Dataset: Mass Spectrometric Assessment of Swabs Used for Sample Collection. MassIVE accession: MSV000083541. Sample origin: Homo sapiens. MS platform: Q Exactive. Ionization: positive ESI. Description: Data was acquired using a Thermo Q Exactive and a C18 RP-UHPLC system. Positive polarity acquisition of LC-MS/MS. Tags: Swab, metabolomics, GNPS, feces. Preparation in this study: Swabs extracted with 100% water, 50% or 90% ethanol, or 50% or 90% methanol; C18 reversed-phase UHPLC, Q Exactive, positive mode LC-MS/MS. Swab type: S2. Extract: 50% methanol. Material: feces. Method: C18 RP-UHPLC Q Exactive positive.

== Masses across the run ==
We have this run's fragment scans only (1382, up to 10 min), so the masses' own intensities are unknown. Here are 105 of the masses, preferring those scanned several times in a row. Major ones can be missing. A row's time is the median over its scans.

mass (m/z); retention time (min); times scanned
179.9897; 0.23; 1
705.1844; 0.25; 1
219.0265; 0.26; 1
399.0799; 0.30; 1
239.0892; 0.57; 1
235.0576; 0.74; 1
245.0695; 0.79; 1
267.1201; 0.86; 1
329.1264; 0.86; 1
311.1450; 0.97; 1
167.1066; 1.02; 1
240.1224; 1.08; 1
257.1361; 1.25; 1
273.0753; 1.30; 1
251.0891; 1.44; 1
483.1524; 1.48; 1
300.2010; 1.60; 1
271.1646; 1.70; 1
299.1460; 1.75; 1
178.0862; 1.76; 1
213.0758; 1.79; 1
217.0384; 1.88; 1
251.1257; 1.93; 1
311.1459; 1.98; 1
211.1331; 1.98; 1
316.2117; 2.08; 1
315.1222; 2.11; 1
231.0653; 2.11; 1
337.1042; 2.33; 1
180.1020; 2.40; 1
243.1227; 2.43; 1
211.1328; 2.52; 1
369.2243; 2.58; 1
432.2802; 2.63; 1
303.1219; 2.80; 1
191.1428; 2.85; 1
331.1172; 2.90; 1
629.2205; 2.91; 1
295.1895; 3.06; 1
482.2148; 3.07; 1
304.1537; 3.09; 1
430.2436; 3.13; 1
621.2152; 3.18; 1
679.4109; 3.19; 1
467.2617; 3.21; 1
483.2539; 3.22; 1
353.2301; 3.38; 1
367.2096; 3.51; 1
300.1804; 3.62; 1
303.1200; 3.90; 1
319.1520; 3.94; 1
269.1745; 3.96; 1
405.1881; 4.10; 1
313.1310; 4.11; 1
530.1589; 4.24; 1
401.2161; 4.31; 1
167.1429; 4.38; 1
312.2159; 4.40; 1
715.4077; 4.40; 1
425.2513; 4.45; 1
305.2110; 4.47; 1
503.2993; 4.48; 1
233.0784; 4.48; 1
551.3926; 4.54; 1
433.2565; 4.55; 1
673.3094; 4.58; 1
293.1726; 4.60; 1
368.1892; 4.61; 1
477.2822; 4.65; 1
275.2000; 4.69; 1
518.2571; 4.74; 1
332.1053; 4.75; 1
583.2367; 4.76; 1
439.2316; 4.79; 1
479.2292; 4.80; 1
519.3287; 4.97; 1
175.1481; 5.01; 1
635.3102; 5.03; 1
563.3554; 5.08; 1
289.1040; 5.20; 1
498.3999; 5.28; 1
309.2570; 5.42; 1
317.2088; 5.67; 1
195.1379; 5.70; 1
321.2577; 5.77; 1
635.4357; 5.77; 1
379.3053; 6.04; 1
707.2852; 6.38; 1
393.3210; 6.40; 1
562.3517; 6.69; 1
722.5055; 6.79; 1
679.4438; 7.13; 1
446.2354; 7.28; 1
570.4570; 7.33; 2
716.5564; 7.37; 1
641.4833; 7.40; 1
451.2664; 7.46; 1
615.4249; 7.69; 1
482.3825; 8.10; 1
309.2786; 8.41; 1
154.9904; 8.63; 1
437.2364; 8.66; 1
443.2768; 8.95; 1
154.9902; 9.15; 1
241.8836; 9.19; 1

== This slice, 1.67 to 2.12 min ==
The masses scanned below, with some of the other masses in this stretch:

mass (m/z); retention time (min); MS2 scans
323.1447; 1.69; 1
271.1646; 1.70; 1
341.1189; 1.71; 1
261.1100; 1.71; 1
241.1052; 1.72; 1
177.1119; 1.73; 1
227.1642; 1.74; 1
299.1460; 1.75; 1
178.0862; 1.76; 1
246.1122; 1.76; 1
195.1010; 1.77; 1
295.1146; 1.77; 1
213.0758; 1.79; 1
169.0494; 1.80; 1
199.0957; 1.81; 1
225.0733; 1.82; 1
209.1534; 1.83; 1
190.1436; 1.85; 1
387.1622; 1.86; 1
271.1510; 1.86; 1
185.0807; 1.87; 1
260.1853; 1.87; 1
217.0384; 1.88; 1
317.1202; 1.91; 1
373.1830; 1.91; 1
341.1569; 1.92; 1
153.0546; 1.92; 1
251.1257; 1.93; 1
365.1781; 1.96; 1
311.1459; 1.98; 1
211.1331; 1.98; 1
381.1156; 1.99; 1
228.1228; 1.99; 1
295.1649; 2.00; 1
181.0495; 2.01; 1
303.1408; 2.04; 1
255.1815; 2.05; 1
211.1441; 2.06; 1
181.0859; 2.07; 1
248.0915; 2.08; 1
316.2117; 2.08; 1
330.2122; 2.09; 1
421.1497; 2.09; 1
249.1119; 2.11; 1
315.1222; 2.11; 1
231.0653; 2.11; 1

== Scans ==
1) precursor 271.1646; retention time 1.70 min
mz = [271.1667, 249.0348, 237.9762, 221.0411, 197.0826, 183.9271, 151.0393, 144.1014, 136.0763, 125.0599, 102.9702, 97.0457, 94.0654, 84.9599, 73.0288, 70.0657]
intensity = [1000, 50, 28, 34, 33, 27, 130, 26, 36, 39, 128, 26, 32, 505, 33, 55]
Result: The ion is C13H23N2O4+. This scan alone may not settle the call.

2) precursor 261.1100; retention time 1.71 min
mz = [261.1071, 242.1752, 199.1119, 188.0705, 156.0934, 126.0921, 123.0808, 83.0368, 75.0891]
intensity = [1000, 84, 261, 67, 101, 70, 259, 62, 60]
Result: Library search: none. No confident formula. Small ions: 126.0921 C7H12NO+, 123.0808 C8H11O+.

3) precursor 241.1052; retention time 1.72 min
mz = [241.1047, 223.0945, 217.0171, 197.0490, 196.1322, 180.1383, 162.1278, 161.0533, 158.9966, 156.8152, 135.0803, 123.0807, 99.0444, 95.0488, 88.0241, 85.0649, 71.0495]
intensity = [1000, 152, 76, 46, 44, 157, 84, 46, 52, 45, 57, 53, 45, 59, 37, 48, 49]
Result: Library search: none. No confident formula. Mass differences fit H2O to 223.0945, C6H10O4 to 95.0488. Small ions: 135.0803 C9H11O+, 99.0444 C5H7O2+, 85.0649 C5H9O+, 71.0495 C4H7O+.

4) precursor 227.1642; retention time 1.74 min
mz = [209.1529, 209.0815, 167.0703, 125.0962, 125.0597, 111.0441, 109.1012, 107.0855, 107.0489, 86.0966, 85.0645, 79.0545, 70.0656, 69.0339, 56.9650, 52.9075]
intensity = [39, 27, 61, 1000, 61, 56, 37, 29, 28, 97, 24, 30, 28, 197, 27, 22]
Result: The ion is C13H23O3+.
Annotated peaks:
- 125.0962 = C8H13O+
- 125.0597 = C7H9O2+
- 111.0441 = C6H7O2+
- 69.0339 = C4H5O+

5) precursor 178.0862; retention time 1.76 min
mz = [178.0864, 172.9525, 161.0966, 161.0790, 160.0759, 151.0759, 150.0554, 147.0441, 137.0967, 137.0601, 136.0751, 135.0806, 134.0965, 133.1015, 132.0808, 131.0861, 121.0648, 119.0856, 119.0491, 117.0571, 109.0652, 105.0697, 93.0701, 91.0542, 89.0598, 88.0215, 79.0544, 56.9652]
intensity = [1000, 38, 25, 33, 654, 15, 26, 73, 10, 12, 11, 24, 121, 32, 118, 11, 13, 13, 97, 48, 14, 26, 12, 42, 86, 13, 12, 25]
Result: Ion C10H12NO2+, likely [M+H]+ of C10H11NO2; structure open.
Annotated peaks:
- 178.0864 = C10H12NO2+ precursor
- 160.0759 = C10H10NO+
- 147.0441 = C9H7O2+
- 134.0965 = C9H12N+
- 132.0808 = C9H10N+
- 119.0491 = C8H7O+
- 91.0542 = C7H7+
Ranked candidates for C10H11NO2 [M+H]+:
- CN1CC23CC1C=CC2=CC(=O)O3: 6%
- 3-(methylaminomethyl)-3H-2-benzofuran-1-one, CNCC1OC(=O)c2ccccc21: 6%
- something else: 88%

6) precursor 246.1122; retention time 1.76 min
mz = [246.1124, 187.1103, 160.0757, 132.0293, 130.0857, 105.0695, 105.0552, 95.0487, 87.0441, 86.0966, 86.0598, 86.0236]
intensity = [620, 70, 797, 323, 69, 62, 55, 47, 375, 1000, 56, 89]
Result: The ion is C14H16NO3+.

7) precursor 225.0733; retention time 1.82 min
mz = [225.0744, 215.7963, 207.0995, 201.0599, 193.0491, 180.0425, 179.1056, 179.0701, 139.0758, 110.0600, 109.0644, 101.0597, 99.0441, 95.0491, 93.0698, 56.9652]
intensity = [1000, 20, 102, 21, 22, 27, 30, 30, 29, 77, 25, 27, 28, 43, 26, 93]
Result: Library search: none. No confident formula. Small ions: 139.0758 C8H11O2+, 101.0597 C5H9O2+, 99.0441 C5H7O2+, 95.0491 C6H7O+, 93.0698 C7H9+.

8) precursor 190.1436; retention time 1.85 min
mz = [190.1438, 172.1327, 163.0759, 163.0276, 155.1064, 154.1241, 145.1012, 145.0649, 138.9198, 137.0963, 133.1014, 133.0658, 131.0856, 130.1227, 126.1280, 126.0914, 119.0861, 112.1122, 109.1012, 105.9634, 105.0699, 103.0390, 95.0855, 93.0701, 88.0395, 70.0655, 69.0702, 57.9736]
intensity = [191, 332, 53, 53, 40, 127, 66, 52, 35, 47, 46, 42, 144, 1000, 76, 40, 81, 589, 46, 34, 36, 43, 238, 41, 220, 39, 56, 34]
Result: Ion C9H20NO3+, likely [M+H]+ of C9H19NO3; structure open.
Annotated peaks:
- 190.1438 = C9H20NO3+ precursor
- 172.1327 = C9H18NO2+
- 155.1064 = C9H15O2+
- 137.0963 = C9H13O+
- 130.1227 = C7H16NO+
- 126.1280 = C8H16N+
- 126.0914 = C7H12NO+
- 119.0861 = C9H11+
- 112.1122 = C7H14N+
- 109.1012 = C8H13+
- 103.0390 = C4H7O3+
- 95.0855 = C7H11+
- 93.0701 = C7H9+
- 88.0395 = C3H6NO2+
- 69.0702 = C5H9+
Ranked candidates for C9H19NO3 [M+H]+:
- CCCCCC(O)C(N)CC(=O)O (in silico): 19%
- CCCCC(O)CC(N)CC(=O)O (in silico): 3%
- something else: 78%

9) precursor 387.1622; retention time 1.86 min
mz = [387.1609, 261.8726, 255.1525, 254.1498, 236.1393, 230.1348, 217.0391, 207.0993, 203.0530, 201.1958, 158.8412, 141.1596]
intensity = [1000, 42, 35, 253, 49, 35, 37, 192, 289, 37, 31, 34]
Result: Ion C16H28NaO9+, likely [M+Na]+ of C16H28O9; structure open.
Annotated peaks:
- 387.1609 = C16H28NaO9+ precursor
- 207.0993 = C10H16NaO3+
- 203.0530 = C6H12NaO6+

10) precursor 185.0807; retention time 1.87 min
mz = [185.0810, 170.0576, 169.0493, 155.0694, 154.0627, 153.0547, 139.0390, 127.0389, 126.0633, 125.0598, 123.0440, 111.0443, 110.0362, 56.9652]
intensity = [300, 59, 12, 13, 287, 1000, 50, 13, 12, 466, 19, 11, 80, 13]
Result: 3,4,5-Trimethoxyphenol, C9H12O4, [M+H]+, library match (level 2). SMILES COc1cc(O)cc(OC)c1OC.
Annotated peaks:
- 185.0810 = C9H13O4+ precursor
- 155.0694 = C8H11O3+
- 154.0627 = C8H10O3+•
- 153.0547 = C8H9O3+
- 139.0390 = C7H7O3+
- 127.0389 = C6H7O3+
- 125.0598 = C7H9O2+
- 123.0440 = C7H7O2+
- 111.0443 = C6H7O2+

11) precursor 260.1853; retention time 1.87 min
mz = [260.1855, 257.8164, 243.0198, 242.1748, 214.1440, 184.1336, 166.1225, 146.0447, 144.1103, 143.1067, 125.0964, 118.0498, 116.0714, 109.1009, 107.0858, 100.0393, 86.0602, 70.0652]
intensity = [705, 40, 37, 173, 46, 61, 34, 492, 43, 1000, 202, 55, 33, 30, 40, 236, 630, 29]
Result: The ion is C13H26NO4+.
Annotated peaks:
- 260.1855 = C13H26NO4+ precursor
- 242.1748 = C13H24NO3+
- 214.1440 = C11H20NO3+
- 184.1336 = C10H18NO2+
- 146.0447 = C5H8NO4+
- 143.1067 = C8H15O2+
- 125.0964 = C8H13O+
- 118.0498 = C4H8NO3+
- 100.0393 = C4H6NO2+
- 86.0602 = C4H8NO+

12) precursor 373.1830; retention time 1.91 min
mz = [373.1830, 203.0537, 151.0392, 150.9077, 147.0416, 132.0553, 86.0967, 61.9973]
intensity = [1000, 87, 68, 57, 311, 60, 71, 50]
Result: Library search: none. No confident formula. Small ions: 132.0553 C7H6N3+, 86.0967 C5H12N+.

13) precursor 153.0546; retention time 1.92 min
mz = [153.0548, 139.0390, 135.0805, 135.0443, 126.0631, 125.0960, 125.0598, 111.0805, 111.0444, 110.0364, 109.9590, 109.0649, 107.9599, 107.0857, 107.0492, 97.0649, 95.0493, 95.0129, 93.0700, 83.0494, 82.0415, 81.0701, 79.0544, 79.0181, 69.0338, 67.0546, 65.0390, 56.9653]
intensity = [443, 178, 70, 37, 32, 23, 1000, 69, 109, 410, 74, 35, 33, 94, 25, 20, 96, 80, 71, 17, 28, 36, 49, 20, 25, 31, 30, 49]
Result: The ion is C8H9O3+. May be an in-source fragment.
Annotated peaks:
- 153.0548 = C8H9O3+ precursor
- 139.0390 = C7H7O3+
- 125.0598 = C7H9O2+
- 111.0444 = C6H7O2+
- 110.0364 = C6H6O2+•
- 95.0493 = C6H7O+
- 95.0129 = C5H3O2+
- 79.0544 = C6H7+

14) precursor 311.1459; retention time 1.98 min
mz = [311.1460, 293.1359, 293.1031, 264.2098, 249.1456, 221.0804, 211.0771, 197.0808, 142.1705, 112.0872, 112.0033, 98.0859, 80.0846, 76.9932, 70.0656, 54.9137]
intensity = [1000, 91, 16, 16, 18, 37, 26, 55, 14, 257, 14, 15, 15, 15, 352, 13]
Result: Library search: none. Ranked ion formulas (unconfirmed): C12H19N6O4+ 0.84. The first would be C12H18N6O4 as [M+H]+. Assuming C12H19N6O4+: fragment formulas: 293.1359 C12H17N6O3+, 249.1456 C11H17N6O+, 112.0872 C5H10N3+, 112.0033 C4H2NO3+, 70.0656 C4H8N+. Mass differences fit H2O to 293.1359.

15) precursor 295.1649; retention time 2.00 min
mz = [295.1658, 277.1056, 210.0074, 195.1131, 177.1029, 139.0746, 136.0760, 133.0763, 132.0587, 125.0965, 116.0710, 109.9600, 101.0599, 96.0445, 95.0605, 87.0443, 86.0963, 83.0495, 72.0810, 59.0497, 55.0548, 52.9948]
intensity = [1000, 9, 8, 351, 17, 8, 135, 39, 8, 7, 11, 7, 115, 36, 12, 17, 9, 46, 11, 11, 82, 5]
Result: The ion is C15H23N2O4+.
Annotated peaks:
- 295.1658 = C15H23N2O4+ precursor
- 195.1131 = C10H15N2O2+
- 177.1029 = C10H13N2O+
- 136.0760 = C8H10NO+
- 133.0763 = C8H9N2+
- 101.0599 = C5H9O2+
- 96.0445 = C5H6NO+
- 87.0443 = C4H7O2+
- 83.0495 = C5H7O+
- 55.0548 = C4H7+

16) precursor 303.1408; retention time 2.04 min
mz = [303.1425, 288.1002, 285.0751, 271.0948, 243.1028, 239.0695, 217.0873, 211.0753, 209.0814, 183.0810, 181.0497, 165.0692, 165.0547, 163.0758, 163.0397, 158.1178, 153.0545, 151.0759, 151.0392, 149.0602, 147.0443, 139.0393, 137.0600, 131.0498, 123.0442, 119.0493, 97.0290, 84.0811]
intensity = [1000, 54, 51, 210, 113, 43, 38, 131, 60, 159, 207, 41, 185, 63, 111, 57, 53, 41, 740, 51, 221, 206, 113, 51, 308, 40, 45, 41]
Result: Likely calcium adduct ion: CaC12H27N2O2S+.

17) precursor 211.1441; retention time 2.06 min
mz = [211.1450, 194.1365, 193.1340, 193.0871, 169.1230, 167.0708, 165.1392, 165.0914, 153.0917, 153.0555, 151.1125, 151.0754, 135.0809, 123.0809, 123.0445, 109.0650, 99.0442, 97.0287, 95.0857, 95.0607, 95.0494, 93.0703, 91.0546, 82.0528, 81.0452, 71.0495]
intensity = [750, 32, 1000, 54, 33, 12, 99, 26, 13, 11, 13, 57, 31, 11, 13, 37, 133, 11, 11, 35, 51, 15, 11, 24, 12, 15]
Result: Ion C11H19N2O2+, likely [M+H]+ of C11H18N2O2; structure open.
Annotated peaks:
- 211.1450 = C11H19N2O2+ precursor
- 193.1340 = C11H17N2O+
- 165.1392 = C10H17N2+
- 151.0754 = C9H11O2+
- 99.0442 = C5H7O2+
- 95.0494 = C6H7O+
Ranked candidates for C11H18N2O2 [M+H]+:
- 8-(1H-imidazol-5-yl)octanoic acid, O=C(O)CCCCCCCc1cnc[nH]1: 49%
- something else: 51%

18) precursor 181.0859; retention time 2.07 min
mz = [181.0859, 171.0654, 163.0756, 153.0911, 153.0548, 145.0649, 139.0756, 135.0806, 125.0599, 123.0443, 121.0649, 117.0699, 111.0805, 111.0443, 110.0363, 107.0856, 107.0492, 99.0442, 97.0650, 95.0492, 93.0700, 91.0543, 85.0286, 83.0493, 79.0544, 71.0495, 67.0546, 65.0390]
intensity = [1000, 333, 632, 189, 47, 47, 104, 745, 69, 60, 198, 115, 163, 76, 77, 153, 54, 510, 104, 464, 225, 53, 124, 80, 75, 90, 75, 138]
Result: The ion is C10H13O3+.
Annotated peaks:
- 181.0859 = C10H13O3+ precursor
- 163.0756 = C10H11O2+
- 153.0911 = C9H13O2+
- 153.0548 = C8H9O3+
- 145.0649 = C10H9O+
- 139.0756 = C8H11O2+
- 135.0806 = C9H11O+
- 125.0599 = C7H9O2+
- 123.0443 = C7H7O2+
- 121.0649 = C8H9O+
- 117.0699 = C9H9+
- 111.0805 = C7H11O+
- 111.0443 = C6H7O2+
- 110.0363 = C6H6O2+•
- 107.0856 = C8H11+
- 107.0492 = C7H7O+
- 99.0442 = C5H7O2+
- 97.0650 = C6H9O+
- 95.0492 = C6H7O+
- 93.0700 = C7H9+
- 91.0543 = C7H7+
- 85.0286 = C4H5O2+
- 83.0493 = C5H7O+
- 79.0544 = C6H7+
- 71.0495 = C4H7O+
- 67.0546 = C5H7+
- 65.0390 = C5H5+

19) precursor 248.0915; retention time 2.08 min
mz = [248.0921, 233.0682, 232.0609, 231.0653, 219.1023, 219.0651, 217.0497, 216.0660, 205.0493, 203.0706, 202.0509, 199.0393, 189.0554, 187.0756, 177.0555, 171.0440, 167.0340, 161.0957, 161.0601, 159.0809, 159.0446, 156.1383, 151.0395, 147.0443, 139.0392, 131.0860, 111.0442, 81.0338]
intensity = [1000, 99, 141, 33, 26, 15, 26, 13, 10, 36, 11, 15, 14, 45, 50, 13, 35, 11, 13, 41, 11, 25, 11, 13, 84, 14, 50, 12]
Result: Ion C13H14NO4+, likely [M+H]+ of C13H13NO4; structure open.
Annotated peaks:
- 248.0921 = C13H14NO4+ precursor
- 233.0682 = C12H11NO4+•
- 232.0609 = C12H10NO4+
- 231.0653 = C13H11O4+
- 219.0651 = C12H11O4+
- 217.0497 = C12H9O4+
- 216.0660 = C12H10NO3+
- 205.0493 = C11H9O4+
- 203.0706 = C12H11O3+
- 202.0509 = C11H8NO3+
- 199.0393 = C12H7O3+
- 189.0554 = C11H9O3+
- 187.0756 = C12H11O2+
- 177.0555 = C10H9O3+
- 171.0440 = C11H7O2+
- 167.0340 = C8H7O4+
- 161.0957 = C11H13O+
- 161.0601 = C10H9O2+
- 159.0809 = C11H11O+
- 159.0446 = C10H7O2+
- 151.0395 = C8H7O3+
- 147.0443 = C9H7O2+
- 139.0392 = C7H7O3+
- 131.0860 = C10H11+
- 111.0442 = C6H7O2+
- 81.0338 = C5H5O+

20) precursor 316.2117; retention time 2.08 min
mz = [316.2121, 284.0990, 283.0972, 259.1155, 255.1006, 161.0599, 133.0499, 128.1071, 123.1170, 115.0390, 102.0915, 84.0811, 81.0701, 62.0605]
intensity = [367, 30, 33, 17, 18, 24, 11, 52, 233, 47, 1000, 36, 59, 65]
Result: Ion C16H30NO5+, likely [M+H]+ of C16H29NO5; structure open.
Annotated peaks:
- 316.2121 = C16H30NO5+ precursor
- 128.1071 = C7H14NO+
- 123.1170 = C9H15+
- 115.0390 = C5H7O3+
- 102.0915 = C5H12NO+
- 81.0701 = C6H9+
- 62.0605 = C2H8NO+
Ranked candidates for C16H29NO5 [M+H]+:
- COC(=O)CCC(=O)OCCN1C(C)(C)CC(O)CC1(C)C: 11%
- CC1(C)CC(OC(=O)CCCC(=O)O)CC(C)(C)N1CCO (in silico): 3%
- COC(=O)CCC(=O)OC1CC(C)(C)N(CCO)C(C)(C)C1 (in silico): 3%
- something else: 83%

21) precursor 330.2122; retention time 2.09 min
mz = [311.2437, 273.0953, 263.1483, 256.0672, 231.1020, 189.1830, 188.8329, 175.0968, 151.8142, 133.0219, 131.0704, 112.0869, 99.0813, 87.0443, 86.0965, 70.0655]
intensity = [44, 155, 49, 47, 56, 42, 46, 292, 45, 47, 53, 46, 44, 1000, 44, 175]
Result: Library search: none. No confident formula. Small ions: 87.0443 C4H7O2+, 70.0655 C4H8N+.

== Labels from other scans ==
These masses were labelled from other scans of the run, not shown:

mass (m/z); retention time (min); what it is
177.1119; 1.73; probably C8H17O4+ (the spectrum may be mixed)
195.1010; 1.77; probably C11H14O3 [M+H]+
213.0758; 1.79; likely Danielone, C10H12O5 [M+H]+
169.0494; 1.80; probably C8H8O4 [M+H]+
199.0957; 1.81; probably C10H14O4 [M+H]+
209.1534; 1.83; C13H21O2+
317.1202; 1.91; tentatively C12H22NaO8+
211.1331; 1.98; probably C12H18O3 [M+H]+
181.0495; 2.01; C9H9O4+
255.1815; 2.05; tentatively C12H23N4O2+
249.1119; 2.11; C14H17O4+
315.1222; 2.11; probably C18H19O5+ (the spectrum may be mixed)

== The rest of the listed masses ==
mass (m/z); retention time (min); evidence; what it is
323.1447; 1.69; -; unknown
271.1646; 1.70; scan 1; probably C13H23N2O4+
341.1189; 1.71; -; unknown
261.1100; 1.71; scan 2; unknown
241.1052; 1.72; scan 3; unknown
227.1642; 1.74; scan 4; C13H23O3+
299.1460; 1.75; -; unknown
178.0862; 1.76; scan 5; probably C10H11NO2 [M+H]+
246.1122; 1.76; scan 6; probably C14H16NO3+
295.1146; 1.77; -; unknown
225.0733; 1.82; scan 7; unknown
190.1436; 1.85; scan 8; probably C9H19NO3 [M+H]+
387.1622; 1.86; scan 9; probably C16H28O9 [M+Na]+
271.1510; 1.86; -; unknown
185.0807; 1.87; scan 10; putatively 3,4,5-Trimethoxyphenol, C9H12O4 [M+H]+
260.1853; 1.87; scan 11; C13H26NO4+
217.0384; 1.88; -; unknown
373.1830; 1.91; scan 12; unknown
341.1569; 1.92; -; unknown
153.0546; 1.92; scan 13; C8H9O3+
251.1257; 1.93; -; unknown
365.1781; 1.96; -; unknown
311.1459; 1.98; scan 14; unknown
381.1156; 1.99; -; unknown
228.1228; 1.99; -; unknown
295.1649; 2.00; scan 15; C15H23N2O4+
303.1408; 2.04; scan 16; probably a calcium adduct ion
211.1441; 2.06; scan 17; probably C11H18N2O2 [M+H]+
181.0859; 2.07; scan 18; C10H13O3+
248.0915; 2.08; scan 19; probably C13H13NO4 [M+H]+
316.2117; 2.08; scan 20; probably C16H29NO5 [M+H]+
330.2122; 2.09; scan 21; unknown
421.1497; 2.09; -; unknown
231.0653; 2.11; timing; probably [M+H-NH3]+ of the molecule that gives 248.0915 (C13H13NO4)

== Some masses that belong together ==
- At 2.08 min, 2 masses probably come from one molecule, C13H13NO4: 248.0915 [M+H]+ and 231.0653 [M+H-NH3]+.